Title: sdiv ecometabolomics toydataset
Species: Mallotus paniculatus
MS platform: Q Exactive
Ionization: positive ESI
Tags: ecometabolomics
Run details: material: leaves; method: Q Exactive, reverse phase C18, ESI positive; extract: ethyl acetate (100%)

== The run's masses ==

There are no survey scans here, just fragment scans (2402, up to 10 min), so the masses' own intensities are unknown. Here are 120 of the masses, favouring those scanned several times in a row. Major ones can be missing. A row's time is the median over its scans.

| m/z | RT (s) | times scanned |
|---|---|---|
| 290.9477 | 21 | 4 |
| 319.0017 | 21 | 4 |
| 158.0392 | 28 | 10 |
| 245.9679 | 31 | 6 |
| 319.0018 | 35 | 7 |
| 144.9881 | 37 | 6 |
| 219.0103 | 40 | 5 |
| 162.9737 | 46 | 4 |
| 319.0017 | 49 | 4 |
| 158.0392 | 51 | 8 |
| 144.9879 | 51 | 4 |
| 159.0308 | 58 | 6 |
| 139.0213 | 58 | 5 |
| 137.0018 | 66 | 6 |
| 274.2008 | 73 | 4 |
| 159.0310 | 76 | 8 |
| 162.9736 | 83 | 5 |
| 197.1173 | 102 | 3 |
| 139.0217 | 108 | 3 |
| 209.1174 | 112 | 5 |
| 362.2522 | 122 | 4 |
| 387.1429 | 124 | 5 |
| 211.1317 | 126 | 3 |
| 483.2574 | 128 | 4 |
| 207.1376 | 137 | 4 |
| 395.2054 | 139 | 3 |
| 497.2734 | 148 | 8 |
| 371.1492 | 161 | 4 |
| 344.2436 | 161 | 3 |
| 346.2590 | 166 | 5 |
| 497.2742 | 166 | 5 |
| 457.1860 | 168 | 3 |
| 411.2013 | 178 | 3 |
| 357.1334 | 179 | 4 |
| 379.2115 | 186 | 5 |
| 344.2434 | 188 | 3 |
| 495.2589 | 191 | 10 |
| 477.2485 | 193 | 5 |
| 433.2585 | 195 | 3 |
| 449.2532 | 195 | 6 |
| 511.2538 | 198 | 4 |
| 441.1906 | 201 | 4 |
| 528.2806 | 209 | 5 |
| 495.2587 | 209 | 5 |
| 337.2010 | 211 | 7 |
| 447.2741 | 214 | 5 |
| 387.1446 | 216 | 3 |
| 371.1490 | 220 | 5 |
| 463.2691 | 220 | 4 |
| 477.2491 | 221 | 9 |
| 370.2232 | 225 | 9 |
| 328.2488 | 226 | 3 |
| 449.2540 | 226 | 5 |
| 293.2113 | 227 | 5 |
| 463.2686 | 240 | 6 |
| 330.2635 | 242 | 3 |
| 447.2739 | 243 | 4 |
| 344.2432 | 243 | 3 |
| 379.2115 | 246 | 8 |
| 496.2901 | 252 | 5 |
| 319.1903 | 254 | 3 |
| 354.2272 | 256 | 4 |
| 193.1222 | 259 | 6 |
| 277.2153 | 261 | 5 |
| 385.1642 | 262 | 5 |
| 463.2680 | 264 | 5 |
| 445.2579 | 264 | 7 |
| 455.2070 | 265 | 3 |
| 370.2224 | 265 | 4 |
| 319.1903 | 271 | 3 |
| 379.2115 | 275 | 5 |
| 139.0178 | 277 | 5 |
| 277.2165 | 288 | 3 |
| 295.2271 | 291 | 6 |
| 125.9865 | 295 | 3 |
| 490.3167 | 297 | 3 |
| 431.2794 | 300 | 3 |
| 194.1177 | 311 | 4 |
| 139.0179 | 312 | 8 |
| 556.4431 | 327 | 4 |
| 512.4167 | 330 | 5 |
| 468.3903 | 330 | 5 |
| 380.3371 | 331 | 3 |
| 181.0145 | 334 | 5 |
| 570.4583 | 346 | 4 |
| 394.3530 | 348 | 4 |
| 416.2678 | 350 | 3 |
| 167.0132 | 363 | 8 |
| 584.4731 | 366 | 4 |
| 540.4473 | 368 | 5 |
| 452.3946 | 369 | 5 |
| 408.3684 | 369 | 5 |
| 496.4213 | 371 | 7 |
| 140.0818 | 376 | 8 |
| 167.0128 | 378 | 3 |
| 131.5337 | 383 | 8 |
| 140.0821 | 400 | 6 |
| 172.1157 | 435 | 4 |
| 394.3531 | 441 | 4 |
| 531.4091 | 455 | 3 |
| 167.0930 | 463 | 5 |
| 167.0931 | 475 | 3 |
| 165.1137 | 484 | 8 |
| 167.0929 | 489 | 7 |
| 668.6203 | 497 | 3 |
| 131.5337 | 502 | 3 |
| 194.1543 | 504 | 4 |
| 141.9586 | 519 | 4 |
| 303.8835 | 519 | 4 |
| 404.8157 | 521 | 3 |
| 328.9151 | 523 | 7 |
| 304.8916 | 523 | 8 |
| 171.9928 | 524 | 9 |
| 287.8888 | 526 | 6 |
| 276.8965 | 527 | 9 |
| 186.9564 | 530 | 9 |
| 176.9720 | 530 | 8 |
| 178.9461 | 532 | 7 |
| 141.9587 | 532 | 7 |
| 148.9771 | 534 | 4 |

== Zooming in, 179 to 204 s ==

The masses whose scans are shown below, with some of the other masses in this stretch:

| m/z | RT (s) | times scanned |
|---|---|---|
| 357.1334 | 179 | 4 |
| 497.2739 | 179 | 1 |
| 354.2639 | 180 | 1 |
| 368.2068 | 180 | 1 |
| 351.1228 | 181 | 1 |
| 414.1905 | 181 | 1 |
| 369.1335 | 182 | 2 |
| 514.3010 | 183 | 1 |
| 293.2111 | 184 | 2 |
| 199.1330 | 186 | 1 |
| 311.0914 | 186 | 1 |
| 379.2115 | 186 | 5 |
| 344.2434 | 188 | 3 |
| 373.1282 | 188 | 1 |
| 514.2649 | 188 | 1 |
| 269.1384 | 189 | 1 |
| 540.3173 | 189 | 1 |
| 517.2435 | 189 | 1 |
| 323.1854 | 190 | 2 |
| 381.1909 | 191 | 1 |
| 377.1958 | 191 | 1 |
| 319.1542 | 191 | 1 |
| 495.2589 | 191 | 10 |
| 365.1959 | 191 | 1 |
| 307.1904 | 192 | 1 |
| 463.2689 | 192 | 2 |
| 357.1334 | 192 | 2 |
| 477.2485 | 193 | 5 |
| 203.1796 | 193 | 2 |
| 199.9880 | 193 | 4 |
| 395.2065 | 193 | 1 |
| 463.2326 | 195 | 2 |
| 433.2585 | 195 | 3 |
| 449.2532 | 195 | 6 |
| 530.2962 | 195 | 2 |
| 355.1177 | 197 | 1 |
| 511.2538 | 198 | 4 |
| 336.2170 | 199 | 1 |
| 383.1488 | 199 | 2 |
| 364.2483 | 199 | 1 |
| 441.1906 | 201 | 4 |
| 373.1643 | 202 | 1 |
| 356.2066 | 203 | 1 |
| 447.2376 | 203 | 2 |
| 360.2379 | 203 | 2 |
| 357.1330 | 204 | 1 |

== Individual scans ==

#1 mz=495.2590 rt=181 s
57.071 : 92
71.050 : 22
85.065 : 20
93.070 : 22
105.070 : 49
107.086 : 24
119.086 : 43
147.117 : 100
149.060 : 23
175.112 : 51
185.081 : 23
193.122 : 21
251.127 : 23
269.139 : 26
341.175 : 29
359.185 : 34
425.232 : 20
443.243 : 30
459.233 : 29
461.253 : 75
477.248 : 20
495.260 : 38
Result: Tentative composition C26H39O9+. Estimated probability 0.83.
Peak formulas, by exact mass:
  495.260 C26H39O9+ (precursor)
  477.248 C26H37O8+ loss of H2O
  359.185 C21H27O5+
  269.139 C14H21O5+
  251.127 C14H19O4+
  193.122 C12H17O2+
  185.081 C9H13O4+
  175.112 C12H15O+
  149.060 C9H9O2+
  147.117 C11H15+
  119.086 C9H11+
  107.086 C8H11+
  105.070 C8H9+
  93.070 C7H9+
  85.065 C5H9O+
  71.050 C4H7O+
  57.071 C4H9+

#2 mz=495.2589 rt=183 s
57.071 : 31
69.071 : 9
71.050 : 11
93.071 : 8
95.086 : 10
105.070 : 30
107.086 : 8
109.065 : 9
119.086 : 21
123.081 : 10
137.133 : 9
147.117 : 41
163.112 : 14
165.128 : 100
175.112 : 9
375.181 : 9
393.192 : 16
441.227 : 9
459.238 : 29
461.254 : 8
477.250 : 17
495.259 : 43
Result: Ion formula C26H39O9+; adduct and structure open. Estimated probability 0.98.
Peak formulas, by exact mass:
  495.259 C26H39O9+ (precursor)
  477.250 C26H37O8+ loss of H2O
  459.238 C26H35O7+ loss of 2 H2O
  441.227 C26H33O6+ loss of 3 H2O
  393.192 C21H29O7+
  375.181 C21H27O6+
  175.112 C12H15O+
  165.128 C11H17O+
  163.112 C11H15O+
  147.117 C11H15+
  137.133 C10H17+
  123.081 C8H11O+
  119.086 C9H11+
  109.065 C7H9O+
  107.086 C8H11+
  105.070 C8H9+
  95.086 C7H11+
  93.071 C7H9+
  71.050 C4H7O+
  69.071 C5H9+
  57.071 C4H9+

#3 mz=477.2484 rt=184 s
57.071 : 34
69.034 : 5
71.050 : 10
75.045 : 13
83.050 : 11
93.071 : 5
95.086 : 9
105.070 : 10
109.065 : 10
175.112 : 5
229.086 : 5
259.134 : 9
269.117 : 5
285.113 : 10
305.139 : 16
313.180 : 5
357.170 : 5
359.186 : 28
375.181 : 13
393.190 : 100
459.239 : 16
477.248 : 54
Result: Tentative composition C26H37O8+. Estimated probability 0.76.
Peak formulas, by exact mass:
  477.248 C26H37O8+ (precursor)
  459.239 C26H35O7+ loss of H2O
  393.190 C21H29O7+ loss of C5H8O
  375.181 C21H27O6+
  359.186 C21H27O5+
  357.170 C21H25O5+
  313.180 C20H25O3+
  305.139 C17H21O5+
  285.113 C17H17O4+
  269.117 C17H17O3+
  259.134 C16H19O3+
  229.086 C14H13O3+
  175.112 C12H15O+
  109.065 C7H9O+
  105.070 C8H9+
  95.086 C7H11+
  93.071 C7H9+
  83.050 C5H7O+
  75.045 C3H7O2+
  71.050 C4H7O+
  69.034 C4H5O+
  57.071 C4H9+

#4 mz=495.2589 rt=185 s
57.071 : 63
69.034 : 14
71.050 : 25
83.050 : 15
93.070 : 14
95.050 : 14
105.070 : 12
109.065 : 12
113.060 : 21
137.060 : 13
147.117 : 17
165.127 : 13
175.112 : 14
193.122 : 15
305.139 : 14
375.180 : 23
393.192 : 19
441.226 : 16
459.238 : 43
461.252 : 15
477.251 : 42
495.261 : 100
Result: Ion formula C26H39O9+; adduct and structure open. Estimated probability 0.98.
Peak formulas, by exact mass:
  495.261 C26H39O9+ (precursor)
  477.251 C26H37O8+ loss of H2O
  459.238 C26H35O7+ loss of 2 H2O
  441.226 C26H33O6+ loss of 3 H2O
  393.192 C21H29O7+
  375.180 C21H27O6+
  305.139 C17H21O5+
  193.122 C12H17O2+
  175.112 C12H15O+
  165.127 C11H17O+
  147.117 C11H15+
  137.060 C8H9O2+
  113.060 C6H9O2+
  109.065 C7H9O+
  105.070 C8H9+
  95.050 C6H7O+
  93.070 C7H9+
  83.050 C5H7O+
  71.050 C4H7O+
  69.034 C4H5O+
  57.071 C4H9+

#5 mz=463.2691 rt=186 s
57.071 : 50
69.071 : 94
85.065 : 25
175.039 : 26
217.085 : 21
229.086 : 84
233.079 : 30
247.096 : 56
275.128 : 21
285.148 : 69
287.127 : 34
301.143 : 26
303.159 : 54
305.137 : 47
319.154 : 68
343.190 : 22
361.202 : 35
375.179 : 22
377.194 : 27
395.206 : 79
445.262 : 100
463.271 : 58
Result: Ion formula C26H39O7+; adduct and structure open. Estimated probability 0.97.
Peak formulas, by exact mass:
  463.271 C26H39O7+ (precursor)
  445.262 C26H37O6+ loss of H2O
  395.206 C21H31O7+ loss of C5H8
  375.179 C21H27O6+ loss of C5H12O
  361.202 C21H29O5+
  343.190 C21H27O4+
  319.154 C18H23O5+
  303.159 C18H23O4+
  301.143 C18H21O4+
  287.127 C17H19O4+
  285.148 C18H21O3+
  275.128 C16H19O4+
  247.096 C14H15O4+
  229.086 C14H13O3+
  175.039 C10H7O3+
  85.065 C5H9O+
  69.071 C5H9+
  57.071 C4H9+

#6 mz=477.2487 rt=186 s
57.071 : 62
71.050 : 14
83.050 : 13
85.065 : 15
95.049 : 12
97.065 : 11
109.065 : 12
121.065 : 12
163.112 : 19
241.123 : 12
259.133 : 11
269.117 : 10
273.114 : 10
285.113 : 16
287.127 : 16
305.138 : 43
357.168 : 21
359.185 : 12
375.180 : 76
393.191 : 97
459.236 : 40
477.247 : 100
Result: Tentative composition C26H37O8+. Estimated probability 0.76.
Peak formulas, by exact mass:
  477.247 C26H37O8+ (precursor)
  393.191 C21H29O7+ loss of C5H8O
  375.180 C21H27O6+
  359.185 C21H27O5+
  305.138 C17H21O5+
  287.127 C17H19O4+
  285.113 C17H17O4+
  273.114 C16H17O4+
  269.117 C17H17O3+
  259.133 C16H19O3+
  241.123 C16H17O2+
  163.112 C11H15O+
  121.065 C8H9O+
  109.065 C7H9O+
  97.065 C6H9O+
  95.049 C6H7O+
  85.065 C5H9O+
  83.050 C5H7O+
  71.050 C4H7O+
  57.071 C4H9+

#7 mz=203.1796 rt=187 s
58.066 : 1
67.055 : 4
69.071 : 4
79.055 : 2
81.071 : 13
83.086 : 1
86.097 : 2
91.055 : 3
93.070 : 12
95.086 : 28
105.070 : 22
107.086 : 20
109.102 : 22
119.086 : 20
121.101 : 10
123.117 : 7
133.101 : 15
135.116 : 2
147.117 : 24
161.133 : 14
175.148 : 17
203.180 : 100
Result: Ion formula C15H23+; adduct and structure open. Estimated probability 1.00.
Peak formulas, by exact mass:
  203.180 C15H23+ (precursor)
  175.148 C13H19+ loss of C2H4
  161.133 C12H17+ loss of C3H6
  147.117 C11H15+ loss of C4H8
  135.116 C10H15+ loss of C5H8
  133.101 C10H13+ loss of C5H10
  123.117 C9H15+ loss of C6H8
  121.101 C9H13+ loss of C6H10
  119.086 C9H11+ loss of C6H12
  109.102 C8H13+ loss of C7H10
  107.086 C8H11+ loss of C7H12
  105.070 C8H9+ loss of C7H14
  95.086 C7H11+
  93.070 C7H9+
  91.055 C7H7+
  81.071 C6H9+
  79.055 C6H7+
  69.071 C5H9+
  67.055 C5H7+

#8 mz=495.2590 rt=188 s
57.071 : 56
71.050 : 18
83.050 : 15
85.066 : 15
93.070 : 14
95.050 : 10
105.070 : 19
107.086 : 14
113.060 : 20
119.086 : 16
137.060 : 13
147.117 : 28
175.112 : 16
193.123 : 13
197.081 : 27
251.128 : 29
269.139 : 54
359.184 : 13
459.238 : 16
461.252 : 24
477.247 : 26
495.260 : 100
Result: Ion formula C26H39O9+; adduct and structure open. Estimated probability 0.97.
Peak formulas, by exact mass:
  495.260 C26H39O9+ (precursor)
  477.247 C26H37O8+ loss of H2O
  459.238 C26H35O7+ loss of 2 H2O
  269.139 C14H21O5+
  251.128 C14H19O4+
  197.081 C10H13O4+
  193.123 C12H17O2+
  175.112 C12H15O+
  147.117 C11H15+
  137.060 C8H9O2+
  119.086 C9H11+
  113.060 C6H9O2+
  107.086 C8H11+
  105.070 C8H9+
  95.050 C6H7O+
  93.070 C7H9+
  85.066 C5H9O+
  83.050 C5H7O+
  71.050 C4H7O+
  57.071 C4H9+

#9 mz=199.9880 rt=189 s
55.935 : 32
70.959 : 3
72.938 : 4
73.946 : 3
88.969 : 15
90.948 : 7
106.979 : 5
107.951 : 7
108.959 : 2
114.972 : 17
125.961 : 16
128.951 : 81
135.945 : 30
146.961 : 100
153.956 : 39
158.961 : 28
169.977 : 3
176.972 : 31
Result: Likely inorganic or metal-containing ion. Estimated probability 0.80.

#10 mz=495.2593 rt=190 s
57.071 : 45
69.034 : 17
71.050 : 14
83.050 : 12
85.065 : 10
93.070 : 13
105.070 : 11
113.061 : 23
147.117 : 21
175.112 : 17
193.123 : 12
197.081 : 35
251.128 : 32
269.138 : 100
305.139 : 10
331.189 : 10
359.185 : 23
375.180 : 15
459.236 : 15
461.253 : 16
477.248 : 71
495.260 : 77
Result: Ion formula C26H39O9+; adduct and structure open. Estimated probability 0.97.
Peak formulas, by exact mass:
  495.260 C26H39O9+ (precursor)
  477.248 C26H37O8+ loss of H2O
  375.180 C21H27O6+
  359.185 C21H27O5+
  305.139 C17H21O5+
  269.138 C14H21O5+
  251.128 C14H19O4+
  197.081 C10H13O4+
  193.123 C12H17O2+
  175.112 C12H15O+
  147.117 C11H15+
  113.061 C6H9O2+
  105.070 C8H9+
  93.070 C7H9+
  85.065 C5H9O+
  83.050 C5H7O+
  71.050 C4H7O+
  69.034 C4H5O+
  57.071 C4H9+

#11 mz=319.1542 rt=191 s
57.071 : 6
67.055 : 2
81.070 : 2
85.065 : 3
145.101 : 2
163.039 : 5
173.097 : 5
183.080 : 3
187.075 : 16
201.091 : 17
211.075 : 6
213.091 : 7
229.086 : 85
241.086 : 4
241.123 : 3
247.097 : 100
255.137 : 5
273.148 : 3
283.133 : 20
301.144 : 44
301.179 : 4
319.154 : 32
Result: Ion formula C18H23O5+; adduct and structure open. Estimated probability 1.00.
Peak formulas, by exact mass:
  319.154 C18H23O5+ (precursor)
  301.144 C18H21O4+ loss of H2O
  283.133 C18H19O3+ loss of 2 H2O
  255.137 C17H19O2+ loss of CH2O2 + H2O
  247.097 C14H15O4+ loss of C4H8O
  229.086 C14H13O3+ loss of C4H10O2
  213.091 C14H13O2+
  201.091 C13H13O2+
  187.075 C12H11O2+
  173.097 C12H13O+
  163.039 C9H7O3+
  57.071 C4H9+

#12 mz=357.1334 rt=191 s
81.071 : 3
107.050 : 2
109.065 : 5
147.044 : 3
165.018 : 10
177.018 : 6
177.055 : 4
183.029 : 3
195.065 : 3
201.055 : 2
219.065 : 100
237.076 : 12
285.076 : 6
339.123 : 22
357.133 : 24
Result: Ion formula C20H21O6+; adduct and structure open. Estimated probability 1.00.
Peak formulas, by exact mass:
  357.133 C20H21O6+ (precursor)
  339.123 C20H19O5+ loss of H2O
  285.076 C16H13O5+ loss of C4H8O
  237.076 C12H13O5+
  219.065 C12H11O4+
  177.055 C10H9O3+
  177.018 C9H5O4+
  165.018 C8H5O4+
  109.065 C7H9O+

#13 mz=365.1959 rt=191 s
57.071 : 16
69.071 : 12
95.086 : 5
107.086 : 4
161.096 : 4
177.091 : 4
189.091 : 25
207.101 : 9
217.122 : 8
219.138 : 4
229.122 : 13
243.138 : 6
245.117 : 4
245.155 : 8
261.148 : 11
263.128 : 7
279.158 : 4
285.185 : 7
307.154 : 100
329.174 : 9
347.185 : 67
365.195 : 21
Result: Likely formula C20H28O6 ([M+H]+, ion C20H29O6+). Estimated probability 0.91.
Peak formulas, by exact mass:
  365.195 C20H29O6+ (precursor)
  347.185 C20H27O5+ loss of H2O
  329.174 C20H25O4+ loss of 2 H2O
  307.154 C17H23O5+ loss of C3H6O
  285.185 C19H25O2+ loss of CH4O4
  263.128 C15H19O4+
  261.148 C16H21O3+
  245.155 C16H21O2+
  243.138 C16H19O2+
  229.122 C15H17O2+
  217.122 C14H17O2+
  207.101 C12H15O3+
  189.091 C12H13O2+
  107.086 C8H11+
  95.086 C7H11+
  69.071 C5H9+
  57.071 C4H9+
Possible structures for C20H28O6 [M+H]+ (probability):
  CC(=O)CC1OC2C3C(CC(=O)C(C)(O)C13)C(C)COC2(C)C=CC=O (12%)
  CCC(C)C1(O)OC2CC3(C)OC(=CC3=O)C(C)CC3OC(=O)C1(C)C32 (in silico) (5%)
  other (83%)

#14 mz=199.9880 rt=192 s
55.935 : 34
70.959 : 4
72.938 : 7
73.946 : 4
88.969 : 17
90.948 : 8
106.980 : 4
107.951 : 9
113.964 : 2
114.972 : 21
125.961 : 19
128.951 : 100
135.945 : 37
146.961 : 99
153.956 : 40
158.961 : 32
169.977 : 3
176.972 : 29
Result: Likely inorganic or metal-containing ion. Estimated probability 0.80.

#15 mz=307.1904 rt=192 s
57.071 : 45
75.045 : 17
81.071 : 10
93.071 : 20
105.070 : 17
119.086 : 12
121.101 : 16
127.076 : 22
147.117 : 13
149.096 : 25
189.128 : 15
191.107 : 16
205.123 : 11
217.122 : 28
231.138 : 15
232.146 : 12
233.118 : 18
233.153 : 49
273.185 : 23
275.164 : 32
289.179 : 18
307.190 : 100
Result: Ion formula C18H27O4+; adduct and structure open. Estimated probability 0.98.
Peak formulas, by exact mass:
  307.190 C18H27O4+ (precursor)
  289.179 C18H25O3+ loss of H2O
  275.164 C17H23O3+ loss of CH4O
  233.153 C15H21O2+ loss of C3H6O2
  233.118 C14H17O3+ loss of C4H10O
  232.146 C15H20O2+•
  231.138 C15H19O2+ loss of C3H8O2
  217.122 C14H17O2+ loss of C4H10O2
  205.123 C13H17O2+
  191.107 C12H15O2+
  189.128 C13H17O+
  149.096 C10H13O+
  147.117 C11H15+
  127.076 C7H11O2+
  121.101 C9H13+
  119.086 C9H11+
  105.070 C8H9+
  93.071 C7H9+
  81.071 C6H9+
  75.045 C3H7O2+
  57.071 C4H9+

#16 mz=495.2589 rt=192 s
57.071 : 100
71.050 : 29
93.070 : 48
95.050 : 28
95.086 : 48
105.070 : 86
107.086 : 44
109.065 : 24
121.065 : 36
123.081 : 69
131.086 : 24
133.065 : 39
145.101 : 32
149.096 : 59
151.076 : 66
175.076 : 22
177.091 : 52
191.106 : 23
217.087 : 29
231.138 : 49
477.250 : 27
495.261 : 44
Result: Tentative composition C26H39O9+. Estimated probability 0.90.
Peak formulas, by exact mass:
  495.261 C26H39O9+ (precursor)
  477.250 C26H37O8+ loss of H2O
  231.138 C15H19O2+
  217.087 C13H13O3+
  191.106 C12H15O2+
  177.091 C11H13O2+
  175.076 C11H11O2+
  151.076 C9H11O2+
  149.096 C10H13O+
  145.101 C11H13+
  133.065 C9H9O+
  131.086 C10H11+
  123.081 C8H11O+
  121.065 C8H9O+
  109.065 C7H9O+
  107.086 C8H11+
  105.070 C8H9+
  95.086 C7H11+
  95.050 C6H7O+
  93.070 C7H9+
  71.050 C4H7O+
  57.071 C4H9+

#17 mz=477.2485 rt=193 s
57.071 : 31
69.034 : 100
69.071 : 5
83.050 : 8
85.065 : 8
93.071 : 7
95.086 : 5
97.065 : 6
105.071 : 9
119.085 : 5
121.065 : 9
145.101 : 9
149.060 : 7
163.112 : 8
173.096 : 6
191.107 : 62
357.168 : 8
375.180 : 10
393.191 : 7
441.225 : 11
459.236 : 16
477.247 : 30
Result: Ion formula C26H37O8+; adduct and structure open. Estimated probability 0.93.
Peak formulas, by exact mass:
  477.247 C26H37O8+ (precursor)
  393.191 C21H29O7+ loss of C5H8O
  375.180 C21H27O6+
  191.107 C12H15O2+
  173.096 C12H13O+
  163.112 C11H15O+
  149.060 C9H9O2+
  145.101 C11H13+
  121.065 C8H9O+
  119.085 C9H11+
  105.071 C8H9+
  97.065 C6H9O+
  95.086 C7H11+
  93.071 C7H9+
  85.065 C5H9O+
  83.050 C5H7O+
  69.071 C5H9+
  69.034 C4H5O+
  57.071 C4H9+

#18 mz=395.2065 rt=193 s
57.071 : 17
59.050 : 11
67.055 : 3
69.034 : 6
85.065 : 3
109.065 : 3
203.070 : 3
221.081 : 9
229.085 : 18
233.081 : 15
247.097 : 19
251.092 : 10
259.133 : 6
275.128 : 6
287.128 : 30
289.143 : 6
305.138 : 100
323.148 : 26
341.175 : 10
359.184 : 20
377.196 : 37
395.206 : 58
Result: Tentative composition C21H31O7+. Estimated probability 0.61.
Peak formulas, by exact mass:
  395.206 C21H31O7+ (precursor)
  377.196 C21H29O6+ loss of H2O
  341.175 C21H25O4+ loss of 3 H2O
  323.148 C17H23O6+ loss of C4H8O
  305.138 C17H21O5+ loss of C4H10O2
  289.143 C17H21O4+
  275.128 C16H19O4+
  259.133 C16H19O3+
  251.092 C13H15O5+
  247.097 C14H15O4+
  233.081 C13H13O4+
  221.081 C12H13O4+
  69.034 C4H5O+
  59.050 C3H7O+
  57.071 C4H9+

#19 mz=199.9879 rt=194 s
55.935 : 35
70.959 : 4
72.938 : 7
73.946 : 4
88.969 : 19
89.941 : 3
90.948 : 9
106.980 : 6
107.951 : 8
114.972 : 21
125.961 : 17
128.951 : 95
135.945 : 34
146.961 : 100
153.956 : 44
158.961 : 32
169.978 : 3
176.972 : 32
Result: Likely inorganic or metal-containing ion. Estimated probability 0.80.

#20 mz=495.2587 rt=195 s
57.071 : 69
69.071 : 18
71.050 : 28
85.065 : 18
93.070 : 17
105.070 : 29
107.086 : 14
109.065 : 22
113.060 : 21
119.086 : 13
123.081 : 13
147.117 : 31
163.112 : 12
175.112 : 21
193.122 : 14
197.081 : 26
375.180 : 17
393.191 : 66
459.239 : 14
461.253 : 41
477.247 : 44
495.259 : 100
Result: Tentative composition C26H39O9+. Estimated probability 0.80.
Peak formulas, by exact mass:
  495.259 C26H39O9+ (precursor)
  459.239 C26H35O7+ loss of 2 H2O
  393.191 C21H29O7+
  375.180 C21H27O6+
  197.081 C10H13O4+
  193.122 C12H17O2+
  175.112 C12H15O+
  163.112 C11H15O+
  147.117 C11H15+
  123.081 C8H11O+
  119.086 C9H11+
  113.060 C6H9O2+
  109.065 C7H9O+
  107.086 C8H11+
  105.070 C8H9+
  93.070 C7H9+
  85.065 C5H9O+
  71.050 C4H7O+
  69.071 C5H9+
  57.071 C4H9+

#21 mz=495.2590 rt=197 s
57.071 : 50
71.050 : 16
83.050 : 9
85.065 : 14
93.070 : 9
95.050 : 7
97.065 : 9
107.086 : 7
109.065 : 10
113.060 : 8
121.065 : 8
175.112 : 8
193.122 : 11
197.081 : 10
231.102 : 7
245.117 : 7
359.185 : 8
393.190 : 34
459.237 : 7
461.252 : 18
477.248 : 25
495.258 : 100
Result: Tentative composition C26H39O9+. Estimated probability 0.80.
Peak formulas, by exact mass:
  495.258 C26H39O9+ (precursor)
  477.248 C26H37O8+ loss of H2O
  459.237 C26H35O7+ loss of 2 H2O
  393.190 C21H29O7+
  359.185 C21H27O5+
  245.117 C15H17O3+
  231.102 C14H15O3+
  197.081 C10H13O4+
  175.112 C12H15O+
  121.065 C8H9O+
  113.060 C6H9O2+
  109.065 C7H9O+
  107.086 C8H11+
  97.065 C6H9O+
  95.050 C6H7O+
  93.070 C7H9+
  85.065 C5H9O+
  83.050 C5H7O+
  71.050 C4H7O+
  57.071 C4H9+

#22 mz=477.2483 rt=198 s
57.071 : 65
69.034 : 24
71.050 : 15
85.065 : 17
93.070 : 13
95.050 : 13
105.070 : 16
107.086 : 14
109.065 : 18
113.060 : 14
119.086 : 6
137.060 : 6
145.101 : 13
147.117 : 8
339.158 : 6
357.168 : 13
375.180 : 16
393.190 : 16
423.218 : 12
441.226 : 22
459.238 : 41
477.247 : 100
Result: Ion formula C26H37O8+; adduct and structure open. Estimated probability 0.93.
Peak formulas, by exact mass:
  477.247 C26H37O8+ (precursor)
  459.238 C26H35O7+ loss of H2O
  441.226 C26H33O6+ loss of 2 H2O
  423.218 C26H31O5+ loss of 3 H2O
  393.190 C21H29O7+ loss of C5H8O
  375.180 C21H27O6+
  147.117 C11H15+
  145.101 C11H13+
  137.060 C8H9O2+
  119.086 C9H11+
  113.060 C6H9O2+
  109.065 C7H9O+
  107.086 C8H11+
  105.070 C8H9+
  95.050 C6H7O+
  93.070 C7H9+
  85.065 C5H9O+
  71.050 C4H7O+
  69.034 C4H5O+
  57.071 C4H9+

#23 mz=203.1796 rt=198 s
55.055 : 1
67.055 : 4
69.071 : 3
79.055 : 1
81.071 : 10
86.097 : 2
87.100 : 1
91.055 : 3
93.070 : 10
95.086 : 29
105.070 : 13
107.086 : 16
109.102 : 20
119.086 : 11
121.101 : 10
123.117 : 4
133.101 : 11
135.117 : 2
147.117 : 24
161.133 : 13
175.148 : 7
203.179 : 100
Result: Ion formula C15H23+; adduct and structure open. Estimated probability 1.00.
Peak formulas, by exact mass:
  203.179 C15H23+ (precursor)
  175.148 C13H19+ loss of C2H4
  161.133 C12H17+ loss of C3H6
  147.117 C11H15+ loss of C4H8
  135.117 C10H15+ loss of C5H8
  133.101 C10H13+ loss of C5H10
  123.117 C9H15+ loss of C6H8
  121.101 C9H13+ loss of C6H10
  119.086 C9H11+ loss of C6H12
  109.102 C8H13+ loss of C7H10
  107.086 C8H11+ loss of C7H12
  105.070 C8H9+ loss of C7H14
  95.086 C7H11+
  93.070 C7H9+
  91.055 C7H7+
  81.071 C6H9+
  79.055 C6H7+
  69.071 C5H9+
  67.055 C5H7+
  55.055 C4H7+

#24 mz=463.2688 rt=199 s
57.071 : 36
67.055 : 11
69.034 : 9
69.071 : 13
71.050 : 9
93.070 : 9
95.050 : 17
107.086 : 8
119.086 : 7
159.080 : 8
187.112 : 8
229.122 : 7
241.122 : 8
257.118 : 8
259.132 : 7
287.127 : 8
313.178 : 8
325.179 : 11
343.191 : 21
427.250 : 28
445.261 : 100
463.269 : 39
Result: Tentative composition C26H39O7+. Estimated probability 0.59.
Peak formulas, by exact mass:
  463.269 C26H39O7+ (precursor)
  445.261 C26H37O6+ loss of H2O
  427.250 C26H35O5+ loss of 2 H2O
  343.191 C21H27O4+
  287.127 C17H19O4+
  259.132 C16H19O3+
  257.118 C16H17O3+
  241.122 C16H17O2+
  229.122 C15H17O2+
  187.112 C13H15O+
  159.080 C11H11O+
  119.086 C9H11+
  107.086 C8H11+
  95.050 C6H7O+
  93.070 C7H9+
  71.050 C4H7O+
  69.071 C5H9+
  69.034 C4H5O+
  67.055 C5H7+
  57.071 C4H9+

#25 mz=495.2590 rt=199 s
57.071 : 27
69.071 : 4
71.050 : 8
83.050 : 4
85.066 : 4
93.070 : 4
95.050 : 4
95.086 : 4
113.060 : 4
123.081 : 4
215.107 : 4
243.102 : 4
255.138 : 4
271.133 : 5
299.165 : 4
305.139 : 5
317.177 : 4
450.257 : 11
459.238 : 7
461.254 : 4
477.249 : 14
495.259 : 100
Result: Tentative composition C26H39O9+. Estimated probability 0.61.
Peak formulas, by exact mass:
  495.259 C26H39O9+ (precursor)
  477.249 C26H37O8+ loss of H2O
  459.238 C26H35O7+ loss of 2 H2O
  317.177 C19H25O4+
  305.139 C17H21O5+
  299.165 C19H23O3+
  271.133 C17H19O3+
  255.138 C17H19O2+
  243.102 C15H15O3+
  215.107 C14H15O2+
  123.081 C8H11O+
  113.060 C6H9O2+
  95.086 C7H11+
  95.050 C6H7O+
  93.070 C7H9+
  85.066 C5H9O+
  83.050 C5H7O+
  71.050 C4H7O+
  69.071 C5H9+
  57.071 C4H9+

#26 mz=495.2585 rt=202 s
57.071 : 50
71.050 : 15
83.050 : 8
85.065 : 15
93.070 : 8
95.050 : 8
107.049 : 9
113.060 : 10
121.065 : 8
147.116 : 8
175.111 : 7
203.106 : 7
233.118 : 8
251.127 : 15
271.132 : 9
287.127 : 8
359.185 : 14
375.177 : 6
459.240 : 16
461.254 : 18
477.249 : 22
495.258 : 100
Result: Tentative composition C26H39O9+. Estimated probability 0.80.
Peak formulas, by exact mass:
  495.258 C26H39O9+ (precursor)
  477.249 C26H37O8+ loss of H2O
  459.240 C26H35O7+ loss of 2 H2O
  359.185 C21H27O5+
  287.127 C17H19O4+
  271.132 C17H19O3+
  251.127 C14H19O4+
  233.118 C14H17O3+
  203.106 C13H15O2+
  175.111 C12H15O+
  147.116 C11H15+
  121.065 C8H9O+
  113.060 C6H9O2+
  107.049 C7H7O+
  95.050 C6H7O+
  93.070 C7H9+
  85.065 C5H9O+
  83.050 C5H7O+
  71.050 C4H7O+
  57.071 C4H9+

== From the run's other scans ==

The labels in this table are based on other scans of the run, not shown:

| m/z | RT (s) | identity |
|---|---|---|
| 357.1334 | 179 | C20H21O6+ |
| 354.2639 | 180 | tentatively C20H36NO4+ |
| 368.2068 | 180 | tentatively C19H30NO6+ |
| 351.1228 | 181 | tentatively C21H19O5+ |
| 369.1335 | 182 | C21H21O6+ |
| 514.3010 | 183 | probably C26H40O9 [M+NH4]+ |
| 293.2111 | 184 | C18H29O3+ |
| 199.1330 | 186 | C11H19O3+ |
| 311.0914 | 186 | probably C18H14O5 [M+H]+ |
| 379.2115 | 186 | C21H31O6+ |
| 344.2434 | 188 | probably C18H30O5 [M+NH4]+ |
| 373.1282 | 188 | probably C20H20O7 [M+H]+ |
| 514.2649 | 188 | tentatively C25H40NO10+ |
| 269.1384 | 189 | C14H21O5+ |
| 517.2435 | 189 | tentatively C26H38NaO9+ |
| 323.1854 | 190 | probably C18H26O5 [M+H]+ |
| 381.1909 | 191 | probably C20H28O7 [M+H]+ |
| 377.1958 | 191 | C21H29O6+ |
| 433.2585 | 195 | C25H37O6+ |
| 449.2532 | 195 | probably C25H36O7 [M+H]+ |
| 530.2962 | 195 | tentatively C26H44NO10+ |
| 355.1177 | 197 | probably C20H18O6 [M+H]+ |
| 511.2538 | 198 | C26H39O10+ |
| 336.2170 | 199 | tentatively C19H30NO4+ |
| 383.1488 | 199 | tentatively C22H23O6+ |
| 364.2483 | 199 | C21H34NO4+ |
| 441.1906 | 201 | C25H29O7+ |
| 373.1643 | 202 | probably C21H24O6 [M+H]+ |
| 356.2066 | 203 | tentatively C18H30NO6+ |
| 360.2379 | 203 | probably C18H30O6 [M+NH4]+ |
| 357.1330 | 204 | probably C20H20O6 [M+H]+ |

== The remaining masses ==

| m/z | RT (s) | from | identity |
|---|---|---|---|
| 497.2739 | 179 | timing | probably [M+H]+ of the molecule that gives 514.3010 (C26H40O9) |
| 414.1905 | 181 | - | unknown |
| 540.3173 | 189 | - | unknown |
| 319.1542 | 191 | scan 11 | C18H23O5+ |
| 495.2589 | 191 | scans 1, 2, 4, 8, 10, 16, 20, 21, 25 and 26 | tentatively C26H39O9+ |
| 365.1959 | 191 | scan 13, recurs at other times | probably C20H28O6 [M+H]+ (perhaps background, or a peak's tail) |
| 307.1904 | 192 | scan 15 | C18H27O4+ |
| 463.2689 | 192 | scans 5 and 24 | C26H39O7+ |
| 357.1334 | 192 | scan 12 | C20H21O6+ |
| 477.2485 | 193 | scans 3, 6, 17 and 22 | tentatively C26H37O8+ |
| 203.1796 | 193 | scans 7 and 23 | C15H23+ |
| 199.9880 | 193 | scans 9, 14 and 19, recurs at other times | probably an inorganic or metal-containing ion (perhaps background, or a peak's tail) |
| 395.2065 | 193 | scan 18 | tentatively C21H31O7+ |
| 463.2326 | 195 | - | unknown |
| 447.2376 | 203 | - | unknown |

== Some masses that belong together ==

- At 183 s, 2 masses probably come from one molecule, C26H40O9: 514.3010 [M+NH4]+ and 497.2739 [M+H]+.